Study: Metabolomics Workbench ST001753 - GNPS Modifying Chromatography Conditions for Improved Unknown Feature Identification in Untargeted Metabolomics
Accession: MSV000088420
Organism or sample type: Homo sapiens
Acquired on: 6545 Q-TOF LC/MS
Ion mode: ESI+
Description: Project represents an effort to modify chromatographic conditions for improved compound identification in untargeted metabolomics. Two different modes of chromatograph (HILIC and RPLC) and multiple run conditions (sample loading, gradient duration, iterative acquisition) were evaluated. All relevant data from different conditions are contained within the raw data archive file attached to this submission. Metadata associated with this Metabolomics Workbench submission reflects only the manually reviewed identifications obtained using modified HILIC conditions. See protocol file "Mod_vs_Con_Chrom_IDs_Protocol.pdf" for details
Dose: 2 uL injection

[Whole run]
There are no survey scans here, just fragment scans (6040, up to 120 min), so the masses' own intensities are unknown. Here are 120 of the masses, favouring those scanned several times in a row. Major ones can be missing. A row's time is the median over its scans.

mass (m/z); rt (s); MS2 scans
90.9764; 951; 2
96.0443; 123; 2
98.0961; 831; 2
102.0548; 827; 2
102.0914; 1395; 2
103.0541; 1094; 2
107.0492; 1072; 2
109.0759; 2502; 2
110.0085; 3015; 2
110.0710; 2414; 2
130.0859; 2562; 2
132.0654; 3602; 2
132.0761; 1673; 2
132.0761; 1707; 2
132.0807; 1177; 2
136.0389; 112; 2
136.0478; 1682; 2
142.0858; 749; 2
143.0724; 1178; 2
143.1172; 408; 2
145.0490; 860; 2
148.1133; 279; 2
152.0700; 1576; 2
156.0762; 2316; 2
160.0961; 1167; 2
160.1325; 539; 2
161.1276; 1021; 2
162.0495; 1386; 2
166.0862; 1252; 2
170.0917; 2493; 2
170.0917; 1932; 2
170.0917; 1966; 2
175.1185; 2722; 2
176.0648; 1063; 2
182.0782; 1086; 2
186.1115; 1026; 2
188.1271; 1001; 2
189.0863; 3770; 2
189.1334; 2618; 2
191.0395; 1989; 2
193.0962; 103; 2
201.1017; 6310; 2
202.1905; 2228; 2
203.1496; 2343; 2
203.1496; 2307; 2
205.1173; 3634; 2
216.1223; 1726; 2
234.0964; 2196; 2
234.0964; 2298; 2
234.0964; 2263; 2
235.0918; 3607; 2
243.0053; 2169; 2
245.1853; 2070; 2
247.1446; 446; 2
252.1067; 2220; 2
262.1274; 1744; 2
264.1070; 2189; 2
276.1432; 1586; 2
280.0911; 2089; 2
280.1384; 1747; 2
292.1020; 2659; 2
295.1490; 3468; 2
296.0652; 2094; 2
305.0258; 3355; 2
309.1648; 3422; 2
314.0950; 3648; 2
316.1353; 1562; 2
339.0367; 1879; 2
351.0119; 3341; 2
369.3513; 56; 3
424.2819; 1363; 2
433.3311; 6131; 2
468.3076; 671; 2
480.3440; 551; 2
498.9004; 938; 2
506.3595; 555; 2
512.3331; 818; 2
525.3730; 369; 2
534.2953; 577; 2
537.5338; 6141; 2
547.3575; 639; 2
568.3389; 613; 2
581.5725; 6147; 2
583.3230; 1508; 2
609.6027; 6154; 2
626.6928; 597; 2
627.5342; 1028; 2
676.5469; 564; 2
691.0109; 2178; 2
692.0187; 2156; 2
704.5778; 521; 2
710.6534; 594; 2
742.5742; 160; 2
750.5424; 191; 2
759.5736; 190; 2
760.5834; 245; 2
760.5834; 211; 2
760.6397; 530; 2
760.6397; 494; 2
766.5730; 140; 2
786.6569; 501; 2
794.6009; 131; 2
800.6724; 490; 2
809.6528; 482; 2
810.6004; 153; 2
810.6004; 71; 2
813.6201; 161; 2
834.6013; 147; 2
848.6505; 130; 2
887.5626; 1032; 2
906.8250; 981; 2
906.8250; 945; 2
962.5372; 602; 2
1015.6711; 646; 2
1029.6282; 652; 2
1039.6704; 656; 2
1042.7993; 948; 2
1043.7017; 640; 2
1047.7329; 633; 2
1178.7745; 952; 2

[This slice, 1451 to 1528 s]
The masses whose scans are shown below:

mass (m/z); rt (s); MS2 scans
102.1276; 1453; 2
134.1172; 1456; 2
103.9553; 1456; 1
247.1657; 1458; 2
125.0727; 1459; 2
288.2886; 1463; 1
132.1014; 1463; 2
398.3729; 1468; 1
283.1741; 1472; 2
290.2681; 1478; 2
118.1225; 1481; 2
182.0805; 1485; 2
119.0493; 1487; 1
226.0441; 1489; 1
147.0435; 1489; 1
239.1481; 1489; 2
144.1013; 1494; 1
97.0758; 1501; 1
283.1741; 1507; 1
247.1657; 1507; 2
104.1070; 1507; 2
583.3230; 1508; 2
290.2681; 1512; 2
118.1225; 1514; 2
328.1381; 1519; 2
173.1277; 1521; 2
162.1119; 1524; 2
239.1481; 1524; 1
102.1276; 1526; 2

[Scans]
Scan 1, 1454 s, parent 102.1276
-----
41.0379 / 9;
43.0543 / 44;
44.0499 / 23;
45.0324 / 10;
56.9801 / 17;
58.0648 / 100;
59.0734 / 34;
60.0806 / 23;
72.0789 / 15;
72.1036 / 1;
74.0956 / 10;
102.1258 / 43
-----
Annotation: Likely formula C6H15N ([M+H]+, ion C6H16N+). Confidence 0.89. Class: Organonitrogen compounds. A better scan would help confirm this.
Peaks:
- 74.0956: C4H12N+ loss of C2H4
- 60.0806: C3H10N+ loss of C3H6
- 58.0648: C3H8N+ loss of C3H8
- 44.0499: C2H6N+ loss of C4H10
- 43.0543: C3H7+ loss of C3H9N
- 41.0379: C3H5+
Candidates for C6H15N [M+H]+, with the chance of each:
- methanidyl(pentan-2-yl)azanium, [CH2-][NH2+]C(C)CCC, p=0.18
- Triethylamine, CCN(CC)CC, p=0.04
- methanidyl(3-methylbutyl)azanium, [CH2-][NH2+]CCC(C)C, p=0.04
- something else, p=0.74

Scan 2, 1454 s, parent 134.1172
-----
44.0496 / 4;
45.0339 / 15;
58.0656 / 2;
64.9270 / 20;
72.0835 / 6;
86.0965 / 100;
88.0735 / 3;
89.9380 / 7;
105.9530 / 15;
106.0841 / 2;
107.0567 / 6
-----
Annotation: Likely formula C6H15NO2 ([M+H]+, ion C6H16NO2+). A better scan would help confirm this. Confidence 0.85.
Peaks:
- 86.0965: C5H12N+ loss of CH4O2
- 45.0339: C2H5O+ loss of C4H11NO
- 44.0496: C2H6N+ loss of C4H10O2

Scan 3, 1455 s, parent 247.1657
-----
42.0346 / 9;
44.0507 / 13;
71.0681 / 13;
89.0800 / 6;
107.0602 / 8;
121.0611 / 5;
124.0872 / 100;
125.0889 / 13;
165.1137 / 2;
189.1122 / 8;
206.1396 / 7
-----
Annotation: Tentative composition C12H19N6+. Confidence 0.74.
Peaks:
- 206.1396: C10H16N5+ loss of C2H3N
- 189.1122: C10H13N4+ loss of C2H6N2
- 124.0872: C6H10N3+
- 107.0602: C6H7N2+
- 42.0346: C2H4N+

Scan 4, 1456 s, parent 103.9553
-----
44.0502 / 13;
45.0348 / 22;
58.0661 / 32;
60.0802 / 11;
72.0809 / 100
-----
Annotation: Not annotated.

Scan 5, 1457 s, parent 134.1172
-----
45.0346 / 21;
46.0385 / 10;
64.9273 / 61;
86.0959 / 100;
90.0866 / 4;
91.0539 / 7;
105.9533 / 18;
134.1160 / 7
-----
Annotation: Ion formula C6H16NO2+; adduct and structure open. A better scan would help confirm this.

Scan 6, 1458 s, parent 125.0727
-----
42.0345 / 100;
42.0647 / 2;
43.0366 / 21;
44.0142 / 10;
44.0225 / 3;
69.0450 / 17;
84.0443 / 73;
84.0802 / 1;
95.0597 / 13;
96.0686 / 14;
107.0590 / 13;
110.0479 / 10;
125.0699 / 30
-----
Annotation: Small ions: 84.0443 C4H6NO+, 69.0450 C3H5N2+, 42.0345 C2H4N+.

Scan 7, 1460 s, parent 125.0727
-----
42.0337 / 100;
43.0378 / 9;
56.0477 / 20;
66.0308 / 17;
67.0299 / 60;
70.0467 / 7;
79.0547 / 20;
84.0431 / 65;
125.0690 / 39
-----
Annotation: Tentative composition C6H9N2O+. Confidence 0.88.
Peaks:
- 67.0299: C3H3N2+ loss of C3H6O
- 42.0337: C2H4N+ loss of C4H5NO

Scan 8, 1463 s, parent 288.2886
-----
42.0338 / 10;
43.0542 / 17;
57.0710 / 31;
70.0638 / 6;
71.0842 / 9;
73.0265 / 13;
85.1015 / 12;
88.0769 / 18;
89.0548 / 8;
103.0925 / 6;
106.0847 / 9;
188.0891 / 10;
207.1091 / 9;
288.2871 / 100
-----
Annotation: Ion formula C17H38NO2+; adduct and structure open. A better scan would help confirm this.

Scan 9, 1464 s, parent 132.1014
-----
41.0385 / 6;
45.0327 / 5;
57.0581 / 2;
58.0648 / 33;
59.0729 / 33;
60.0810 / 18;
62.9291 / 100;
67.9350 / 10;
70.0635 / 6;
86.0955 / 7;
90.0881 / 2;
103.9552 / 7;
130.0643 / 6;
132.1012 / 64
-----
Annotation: Tentative composition C6H14NO2+.

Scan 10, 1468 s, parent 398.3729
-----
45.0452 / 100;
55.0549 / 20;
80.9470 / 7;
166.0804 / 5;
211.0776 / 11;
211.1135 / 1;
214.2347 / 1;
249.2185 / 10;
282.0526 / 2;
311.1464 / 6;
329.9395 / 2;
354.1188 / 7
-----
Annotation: Small ions: 55.0549 C4H7+. Formula candidates: C23H48N3O2+ 0.27.

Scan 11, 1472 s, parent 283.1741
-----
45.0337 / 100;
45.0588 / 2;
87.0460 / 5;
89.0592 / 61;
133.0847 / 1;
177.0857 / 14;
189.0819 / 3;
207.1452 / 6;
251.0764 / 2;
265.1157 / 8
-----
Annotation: [M+H]+ of C12H26O7; best candidate, uncertain: Hexaethylene glycol, OCCOCCOCCOCCOCCOCCO. Confidence 0.69. Class: Organooxygen compounds.
Peaks:
- 89.0592: C4H9O2+
- 45.0337: C2H5O+
Candidates for C12H26O7 [M+H]+, with the chance of each:
- Hexaethylene glycol, OCCOCCOCCOCCOCCOCCO, p=0.69
- something else, p=0.31

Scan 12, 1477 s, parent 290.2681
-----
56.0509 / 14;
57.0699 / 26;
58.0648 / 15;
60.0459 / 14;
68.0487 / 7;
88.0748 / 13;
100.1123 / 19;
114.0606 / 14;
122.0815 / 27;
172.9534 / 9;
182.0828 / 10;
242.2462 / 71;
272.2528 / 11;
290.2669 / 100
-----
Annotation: Tentatively N,N-bis(2-hydroxyethyl)dodecan-1-amine oxide, CCCCCCCCCCCC[N+]([O-])(CCO)CCO or a related isomer (C16H35NO3, [M+H]+). Confidence 0.65. Class: Organonitrogen compounds.
Peaks:
- 290.2669: C16H36NO3+ precursor
- 242.2462: C15H32NO+ loss of CH4O2
- 122.0815: C4H12NO3+
- 100.1123: C6H14N+
- 88.0748: C4H10NO+
- 68.0487: C4H6N+
- 58.0648: C3H8N+
- 57.0699: C4H9+

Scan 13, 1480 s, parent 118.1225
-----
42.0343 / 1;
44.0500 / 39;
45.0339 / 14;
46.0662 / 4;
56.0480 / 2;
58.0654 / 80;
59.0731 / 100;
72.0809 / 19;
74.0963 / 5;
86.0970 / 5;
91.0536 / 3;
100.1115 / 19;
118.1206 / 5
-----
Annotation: Likely N,N-Diethylethanolamine, CCN(CC)CCO (C6H15NO, [M+H]+). Confidence 0.80. Class: Organonitrogen compounds.
Peaks:
- 100.1115: C6H14N+ loss of H2O
- 86.0970: C5H12N+ loss of CH4O
- 74.0963: C4H12N+ loss of C2H4O
- 72.0809: C4H10N+ loss of C2H6O
- 58.0654: C3H8N+ loss of C3H8O
- 45.0339: C2H5O+ loss of C4H11N
- 44.0500: C2H6N+ loss of C4H10O
Candidates for C6H15NO [M+H]+, with the chance of each:
- N,N-Diethylethanolamine, CCN(CC)CCO, p=0.80
- something else, p=0.20

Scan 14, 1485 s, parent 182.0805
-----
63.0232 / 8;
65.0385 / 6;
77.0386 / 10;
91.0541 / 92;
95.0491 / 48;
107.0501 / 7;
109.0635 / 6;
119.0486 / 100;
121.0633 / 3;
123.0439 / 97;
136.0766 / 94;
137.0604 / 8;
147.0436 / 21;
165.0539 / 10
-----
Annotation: C9H11NO3, seen as [M+H]+. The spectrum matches Tyrosine, NC(Cc1ccc(O)cc1)C(=O)O (MSI level 2).
Peaks:
- 165.0539: C9H9O3+ loss of NH3
- 147.0436: C9H7O2+ loss of H2O + NH3
- 123.0439: C7H7O2+ loss of C2H5NO
- 119.0486: C8H7O+ loss of CH5NO2
- 95.0491: C6H7O+ (piece *c1ccc(O)cc1)
- 91.0541: C7H7+ benzyl/tropylium
- 77.0386: C6H5+ phenyl
- 65.0385: C5H5+

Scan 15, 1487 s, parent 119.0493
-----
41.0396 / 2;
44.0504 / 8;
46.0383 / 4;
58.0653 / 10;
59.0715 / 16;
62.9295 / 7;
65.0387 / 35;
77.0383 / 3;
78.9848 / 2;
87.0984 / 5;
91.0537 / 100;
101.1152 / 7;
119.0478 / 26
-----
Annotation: Ion formula C8H7O+; adduct and structure open. Confidence 0.99.
Peaks:
- 119.0478: C8H7O+ precursor
- 91.0537: C7H7+ loss of CO
- 65.0387: C5H5+ loss of C3H2O

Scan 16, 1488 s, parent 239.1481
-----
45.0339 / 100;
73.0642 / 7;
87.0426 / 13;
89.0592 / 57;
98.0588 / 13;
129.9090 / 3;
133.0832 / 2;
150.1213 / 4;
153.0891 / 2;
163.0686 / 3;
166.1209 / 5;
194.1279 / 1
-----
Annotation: Likely pentaethylene glycol, OCCOCCOCCOCCOCCO or a close isomer (C10H22O6, [M+H]+). Confidence 0.78. Class: Organooxygen compounds.
Peaks:
- 89.0592: C4H9O2+
- 73.0642: C4H9O+
- 45.0339: C2H5O+
Candidates for C10H22O6 [M+H]+, with the chance of each:
- pentaethylene glycol, OCCOCCOCCOCCOCCO, p=0.37
- something else, p=0.63

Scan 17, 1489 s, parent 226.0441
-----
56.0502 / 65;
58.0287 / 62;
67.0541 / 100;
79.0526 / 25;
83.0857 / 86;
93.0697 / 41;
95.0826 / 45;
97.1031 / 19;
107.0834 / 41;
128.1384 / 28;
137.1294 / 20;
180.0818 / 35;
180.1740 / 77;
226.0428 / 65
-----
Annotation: Comes out with scan 14, and together they fit one molecule, C9H11NO3, as [M+H]+ there and [M+2Na-H]+ here. Going by this scan only: Small ions: 58.0287 C2H4NO+.

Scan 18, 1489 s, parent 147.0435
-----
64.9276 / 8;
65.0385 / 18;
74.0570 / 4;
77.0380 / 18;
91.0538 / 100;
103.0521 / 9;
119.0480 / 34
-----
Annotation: Ion formula C9H7O2+; adduct and structure open. May be an in-source fragment. Confidence 1.00.
Peaks:
- 119.0480: C8H7O+ loss of CO
- 91.0538: C7H7+ loss of C2O2
- 77.0380: C6H5+ loss of C3H2O2
- 65.0385: C5H5+ loss of C4H2O2

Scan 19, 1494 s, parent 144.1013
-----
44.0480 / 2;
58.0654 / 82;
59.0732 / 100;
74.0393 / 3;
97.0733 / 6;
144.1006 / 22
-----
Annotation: Ion formula C7H14NO2+; adduct and structure open. Confidence 1.00.
Peaks:
- 144.1006: C7H14NO2+ precursor
- 58.0654: C3H8N+ loss of C4H6O2
Candidates for C7H14NO2 [M]+, with the chance of each:
- trimethyl-(2-oxooxolan-3-yl)azanium, C[N+](C)(C)C1CCOC1=O, p=0.15
- 4-(trimethylammonio)but-2-enoate, C[N+](C)(C)CC=CC(=O)O, p=0.07
- something else, p=0.78

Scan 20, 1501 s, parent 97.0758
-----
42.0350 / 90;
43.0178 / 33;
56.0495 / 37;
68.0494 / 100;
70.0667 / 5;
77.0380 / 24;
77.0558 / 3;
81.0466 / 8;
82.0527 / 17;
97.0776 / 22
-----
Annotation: Ion formula C5H9N2+; adduct and structure open. A better scan would help confirm this. Confidence 0.97.
Peaks:
- 68.0494: C4H6N+ loss of CH3N
- 56.0495: C3H6N+ loss of C2H3N

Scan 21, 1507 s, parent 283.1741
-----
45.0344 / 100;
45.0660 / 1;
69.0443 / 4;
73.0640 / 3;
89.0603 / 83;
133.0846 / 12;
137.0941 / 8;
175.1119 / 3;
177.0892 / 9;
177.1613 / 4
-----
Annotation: [M+H]+ of C12H26O7; best candidate, uncertain: Hexaethylene glycol, OCCOCCOCCOCCOCCOCCO. Confidence 0.69.
Peaks:
- 133.0846: C6H13O3+
- 89.0603: C4H9O2+
- 45.0344: C2H5O+
Candidates for C12H26O7 [M+H]+, with the chance of each:
- Hexaethylene glycol, OCCOCCOCCOCCOCCOCCO, p=0.69
- something else, p=0.31

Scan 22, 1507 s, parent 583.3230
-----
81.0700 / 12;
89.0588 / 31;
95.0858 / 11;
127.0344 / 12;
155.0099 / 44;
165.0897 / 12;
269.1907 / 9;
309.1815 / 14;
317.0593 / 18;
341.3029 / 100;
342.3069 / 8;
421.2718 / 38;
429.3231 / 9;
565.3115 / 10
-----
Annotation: Tentative composition C27H52O11P+. Confidence 0.58.
Peaks:
- 565.3115: C27H50O10P+ loss of H2O
- 429.3231: C24H45O6+
- 421.2718: C21H42O6P+
- 341.3029: C21H41O3+
- 309.1815: C14H30O5P+
- 269.1907: C19H25O+
- 165.0897: C10H13O2+
- 155.0099: C3H8O5P+
- 95.0858: C7H11+
- 89.0588: C4H9O2+
- 81.0700: C6H9+

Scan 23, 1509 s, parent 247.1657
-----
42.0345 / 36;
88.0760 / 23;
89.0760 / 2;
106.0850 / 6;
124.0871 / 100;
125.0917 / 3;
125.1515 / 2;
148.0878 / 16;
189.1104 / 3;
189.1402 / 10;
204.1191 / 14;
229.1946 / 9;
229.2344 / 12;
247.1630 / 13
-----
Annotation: Tentative composition C12H19N6+. Another ion of the same compound would help confirm this. Confidence 0.85.
Peaks:
- 124.0871: C6H10N3+
- 42.0345: C2H4N+

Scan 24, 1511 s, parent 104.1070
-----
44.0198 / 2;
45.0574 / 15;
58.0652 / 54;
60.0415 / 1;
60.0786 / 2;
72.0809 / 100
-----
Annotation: Ion formula C5H14NO+; adduct and structure open. Confidence 0.92.
Peaks:
- 72.0809: C4H10N+ loss of CH4O
- 58.0652: C3H8N+ loss of C2H6O

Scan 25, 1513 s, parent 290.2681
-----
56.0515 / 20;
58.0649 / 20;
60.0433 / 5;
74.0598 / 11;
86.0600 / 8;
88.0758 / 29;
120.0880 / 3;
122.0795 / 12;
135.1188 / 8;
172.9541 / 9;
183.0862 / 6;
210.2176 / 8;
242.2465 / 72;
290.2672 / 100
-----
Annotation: Tentatively N,N-bis(2-hydroxyethyl)dodecan-1-amine oxide, CCCCCCCCCCCC[N+]([O-])(CCO)CCO or a related isomer (C16H35NO3, [M+H]+). Confidence 0.50. Class: Organonitrogen compounds. A better scan would help confirm this.
Peaks:
- 290.2672: C16H36NO3+ precursor
- 242.2465: C15H32NO+ loss of CH4O2
- 88.0758: C4H10NO+
- 86.0600: C4H8NO+
- 74.0598: C3H8NO+
- 60.0433: C2H6NO+
- 58.0649: C3H8N+

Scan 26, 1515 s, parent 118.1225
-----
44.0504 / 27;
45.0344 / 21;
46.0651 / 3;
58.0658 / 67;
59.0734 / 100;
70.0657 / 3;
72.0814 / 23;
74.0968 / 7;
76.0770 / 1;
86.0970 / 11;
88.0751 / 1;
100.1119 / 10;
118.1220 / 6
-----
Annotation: Likely N,N-Diethylethanolamine, CCN(CC)CCO (C6H15NO, [M+H]+). Confidence 0.80. Class: Organonitrogen compounds.
Peaks:
- 118.1220: C6H16NO+ precursor
- 100.1119: C6H14N+ loss of H2O
- 86.0970: C5H12N+ loss of CH4O
- 74.0968: C4H12N+ loss of C2H4O
- 72.0814: C4H10N+ loss of C2H6O
- 58.0658: C3H8N+ loss of C3H8O
- 45.0344: C2H5O+ loss of C4H11N
- 44.0504: C2H6N+ loss of C4H10O
Candidates for C6H15NO [M+H]+, with the chance of each:
- N,N-Diethylethanolamine, CCN(CC)CCO, p=0.80
- something else, p=0.20

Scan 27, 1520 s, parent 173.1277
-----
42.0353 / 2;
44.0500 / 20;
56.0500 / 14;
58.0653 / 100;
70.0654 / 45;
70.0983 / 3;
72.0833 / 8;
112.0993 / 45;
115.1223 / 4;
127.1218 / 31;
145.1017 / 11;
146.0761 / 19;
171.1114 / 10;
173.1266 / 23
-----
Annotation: Likely formula C8H16N2O2 ([M+H]+, ion C8H17N2O2+). Confidence 0.96.
Peaks:
- 173.1266: C8H17N2O2+ precursor
- 127.1218: C7H15N2+ loss of CH2O2
- 115.1223: C6H15N2+ loss of C2H2O2
- 70.0654: C4H8N+
- 58.0653: C3H8N+
- 56.0500: C3H6N+
- 44.0500: C2H6N+

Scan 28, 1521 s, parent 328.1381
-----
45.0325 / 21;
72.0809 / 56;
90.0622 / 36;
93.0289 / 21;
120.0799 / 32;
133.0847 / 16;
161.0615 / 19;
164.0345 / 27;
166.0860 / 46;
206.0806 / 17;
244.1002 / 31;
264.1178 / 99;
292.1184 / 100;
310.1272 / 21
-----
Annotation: Likely formula C15H21NO7 ([M+H]+, ion C15H22NO7+). Confidence 0.99.
Peaks:
- 310.1272: C15H20NO6+ loss of H2O
- 292.1184: C15H18NO5+ loss of 2 H2O
- 206.0806: C11H12NO3+
- 166.0860: C9H12NO2+
- 164.0345: C8H6NO3+
- 133.0847: C6H13O3+
- 120.0799: C8H10N+
- 72.0809: C4H10N+
- 45.0325: C2H5O+
Candidates for C15H21NO7 [M+H]+, with the chance of each:
- O=CC(NC(Cc1ccccc1)C(=O)O)C(O)C(O)C(O)CO, p=0.31
- 2-amino-5,6,7,8,9-pentahydroxy-1-phenylnonane-3,4-dione, NC(Cc1ccccc1)C(=O)C(=O)C(O)C(O)C(O)C(O)CO, p=0.04
- something else, p=0.65

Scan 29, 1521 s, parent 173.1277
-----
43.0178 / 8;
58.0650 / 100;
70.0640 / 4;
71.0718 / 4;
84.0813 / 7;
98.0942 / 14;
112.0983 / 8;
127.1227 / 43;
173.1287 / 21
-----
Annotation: Likely formula C8H16N2O2 ([M+H]+, ion C8H17N2O2+). Confidence 0.96.
Peaks:
- 173.1287: C8H17N2O2+ precursor
- 127.1227: C7H15N2+ loss of CH2O2
- 84.0813: C5H10N+ loss of C3H7NO2
- 58.0650: C3H8N+
- 43.0178: C2H3O+

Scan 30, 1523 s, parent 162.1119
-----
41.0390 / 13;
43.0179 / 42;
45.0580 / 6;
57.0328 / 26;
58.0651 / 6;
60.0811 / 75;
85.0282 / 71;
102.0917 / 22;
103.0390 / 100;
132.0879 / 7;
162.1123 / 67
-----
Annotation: Ion formula C7H16NO3+; adduct and structure open. Confidence 1.00.
Peaks:
- 162.1123: C7H16NO3+ precursor
- 103.0390: C4H7O3+ loss of C3H9N
- 102.0917: C5H12NO+ loss of C2H4O2
- 85.0282: C4H5O2+
- 60.0811: C3H10N+
- 58.0651: C3H8N+
- 57.0328: C3H5O+
- 43.0179: C2H3O+
- 41.0390: C3H5+

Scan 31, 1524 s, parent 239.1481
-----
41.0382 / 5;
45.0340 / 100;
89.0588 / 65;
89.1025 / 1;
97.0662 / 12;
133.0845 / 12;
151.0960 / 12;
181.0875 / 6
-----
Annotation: Likely pentaethylene glycol, OCCOCCOCCOCCOCCO or a close isomer (C10H22O6, [M+H]+). Confidence 0.79. Class: Organooxygen compounds.
Peaks:
- 151.0960: C6H15O4+ loss of C4H8O2
- 89.0588: C4H9O2+
- 45.0340: C2H5O+
- 41.0382: C3H5+
Candidates for C10H22O6 [M+H]+, with the chance of each:
- pentaethylene glycol, OCCOCCOCCOCCOCCO, p=0.38
- something else, p=0.62

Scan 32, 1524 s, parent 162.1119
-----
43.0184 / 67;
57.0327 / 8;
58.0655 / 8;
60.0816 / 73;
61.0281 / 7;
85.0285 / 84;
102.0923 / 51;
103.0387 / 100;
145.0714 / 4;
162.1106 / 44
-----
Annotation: Ion formula C7H16NO3+; adduct and structure open. Confidence 1.00. Class: Organonitrogen compounds.
Peaks:
- 162.1106: C7H16NO3+ precursor
- 103.0387: C4H7O3+ loss of C3H9N
- 85.0285: C4H5O2+
- 61.0281: C2H5O2+
- 60.0816: C3H10N+
- 58.0655: C3H8N+
- 57.0327: C3H5O+
- 43.0184: C2H3O+

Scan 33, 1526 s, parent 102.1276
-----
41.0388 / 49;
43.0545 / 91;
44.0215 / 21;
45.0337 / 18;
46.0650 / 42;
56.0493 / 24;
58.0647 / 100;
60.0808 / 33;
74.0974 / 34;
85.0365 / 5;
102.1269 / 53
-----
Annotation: Ion formula C6H16N+; adduct and structure open. Confidence 0.99. Class: Organonitrogen compounds.
Peaks:
- 102.1269: C6H16N+ precursor
- 60.0808: C3H10N+ loss of C3H6
- 58.0647: C3H8N+ loss of C3H8
- 46.0650: C2H8N+ loss of C4H8
- 43.0545: C3H7+ loss of C3H9N
- 41.0388: C3H5+

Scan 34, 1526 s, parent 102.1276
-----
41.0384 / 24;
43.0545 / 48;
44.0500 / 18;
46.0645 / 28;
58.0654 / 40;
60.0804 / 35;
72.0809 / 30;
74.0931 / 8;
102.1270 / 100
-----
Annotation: Ion formula C6H16N+; adduct and structure open. Confidence 0.99. Class: Organonitrogen compounds.
Peaks:
- 102.1270: C6H16N+ precursor
- 72.0809: C4H10N+ loss of C2H6
- 60.0804: C3H10N+ loss of C3H6
- 58.0654: C3H8N+ loss of C3H8
- 46.0645: C2H8N+ loss of C4H8
- 44.0500: C2H6N+ loss of C4H10
- 43.0545: C3H7+ loss of C3H9N
- 41.0384: C3H5+

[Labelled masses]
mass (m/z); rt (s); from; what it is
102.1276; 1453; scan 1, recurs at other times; probably C6H15N [M+H]+ (perhaps background, or a peak's tail)
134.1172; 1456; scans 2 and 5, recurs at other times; probably C6H15NO2 [M+H]+ (perhaps background, or a peak's tail)
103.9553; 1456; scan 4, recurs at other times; unassigned (perhaps background, or a peak's tail)
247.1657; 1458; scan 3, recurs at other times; tentatively C12H19N6+ (perhaps background, or a peak's tail)
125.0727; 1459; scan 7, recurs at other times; tentatively C6H9N2O+ (perhaps background, or a peak's tail)
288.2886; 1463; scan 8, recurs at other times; probably C17H38NO2+ (perhaps background, or a peak's tail)
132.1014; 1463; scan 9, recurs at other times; tentatively C6H14NO2+ (perhaps background, or a peak's tail)
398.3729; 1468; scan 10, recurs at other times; unassigned (perhaps background, or a peak's tail)
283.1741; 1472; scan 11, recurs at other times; tentatively Hexaethylene glycol, C12H26O7 [M+H]+, usually a lab contaminant (perhaps background, or a peak's tail)
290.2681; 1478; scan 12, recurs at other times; tentatively N,N-bis(2-hydroxyethyl)dodecan-1-amine oxide or an isomer, C16H35NO3 [M+H]+, usually a lab contaminant (perhaps background, or a peak's tail)
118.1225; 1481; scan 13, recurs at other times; likely N,N-Diethylethanolamine, C6H15NO [M+H]+, usually a lab contaminant (perhaps background, or a peak's tail)
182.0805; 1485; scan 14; putatively Tyrosine, C9H11NO3 [M+H]+
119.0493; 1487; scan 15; C8H7O+
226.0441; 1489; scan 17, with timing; probably [M+2Na-H]+ of the molecule that gives 182.0805 (putatively Tyrosine)
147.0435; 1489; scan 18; C9H7O2+
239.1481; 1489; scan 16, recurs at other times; likely pentaethylene glycol or an isomer, C10H22O6 [M+H]+, usually a lab contaminant (perhaps background, or a peak's tail)
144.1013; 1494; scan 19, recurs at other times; C7H14NO2+ (perhaps background, or a peak's tail)
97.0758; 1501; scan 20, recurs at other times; probably C5H9N2+ (perhaps background, or a peak's tail)
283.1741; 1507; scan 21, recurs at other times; tentatively Hexaethylene glycol, C12H26O7 [M+H]+, usually a lab contaminant (perhaps background, or a peak's tail)
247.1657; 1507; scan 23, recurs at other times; tentatively C12H19N6+ (perhaps background, or a peak's tail)
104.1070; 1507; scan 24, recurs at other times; C5H14NO+ (perhaps background, or a peak's tail)
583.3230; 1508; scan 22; tentatively C27H52O11P+
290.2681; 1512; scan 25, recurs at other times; tentatively N,N-bis(2-hydroxyethyl)dodecan-1-amine oxide or an isomer, C16H35NO3 [M+H]+, usually a lab contaminant (perhaps background, or a peak's tail)
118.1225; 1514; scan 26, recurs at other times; likely N,N-Diethylethanolamine, C6H15NO [M+H]+, usually a lab contaminant (perhaps background, or a peak's tail)
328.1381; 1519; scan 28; probably C15H21NO7 [M+H]+
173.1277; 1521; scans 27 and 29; probably C8H16N2O2 [M+H]+
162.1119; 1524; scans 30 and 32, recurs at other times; C7H16NO3+ (perhaps background, or a peak's tail)
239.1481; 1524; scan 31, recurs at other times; likely pentaethylene glycol or an isomer, C10H22O6 [M+H]+, usually a lab contaminant (perhaps background, or a peak's tail)
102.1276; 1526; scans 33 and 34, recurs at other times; C6H16N+ (perhaps background, or a peak's tail)

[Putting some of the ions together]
- At 1485 s, 2 masses probably come from one molecule, putatively Tyrosine (C9H11NO3): 182.0805 [M+H]+ and 226.0441 [M+2Na-H]+.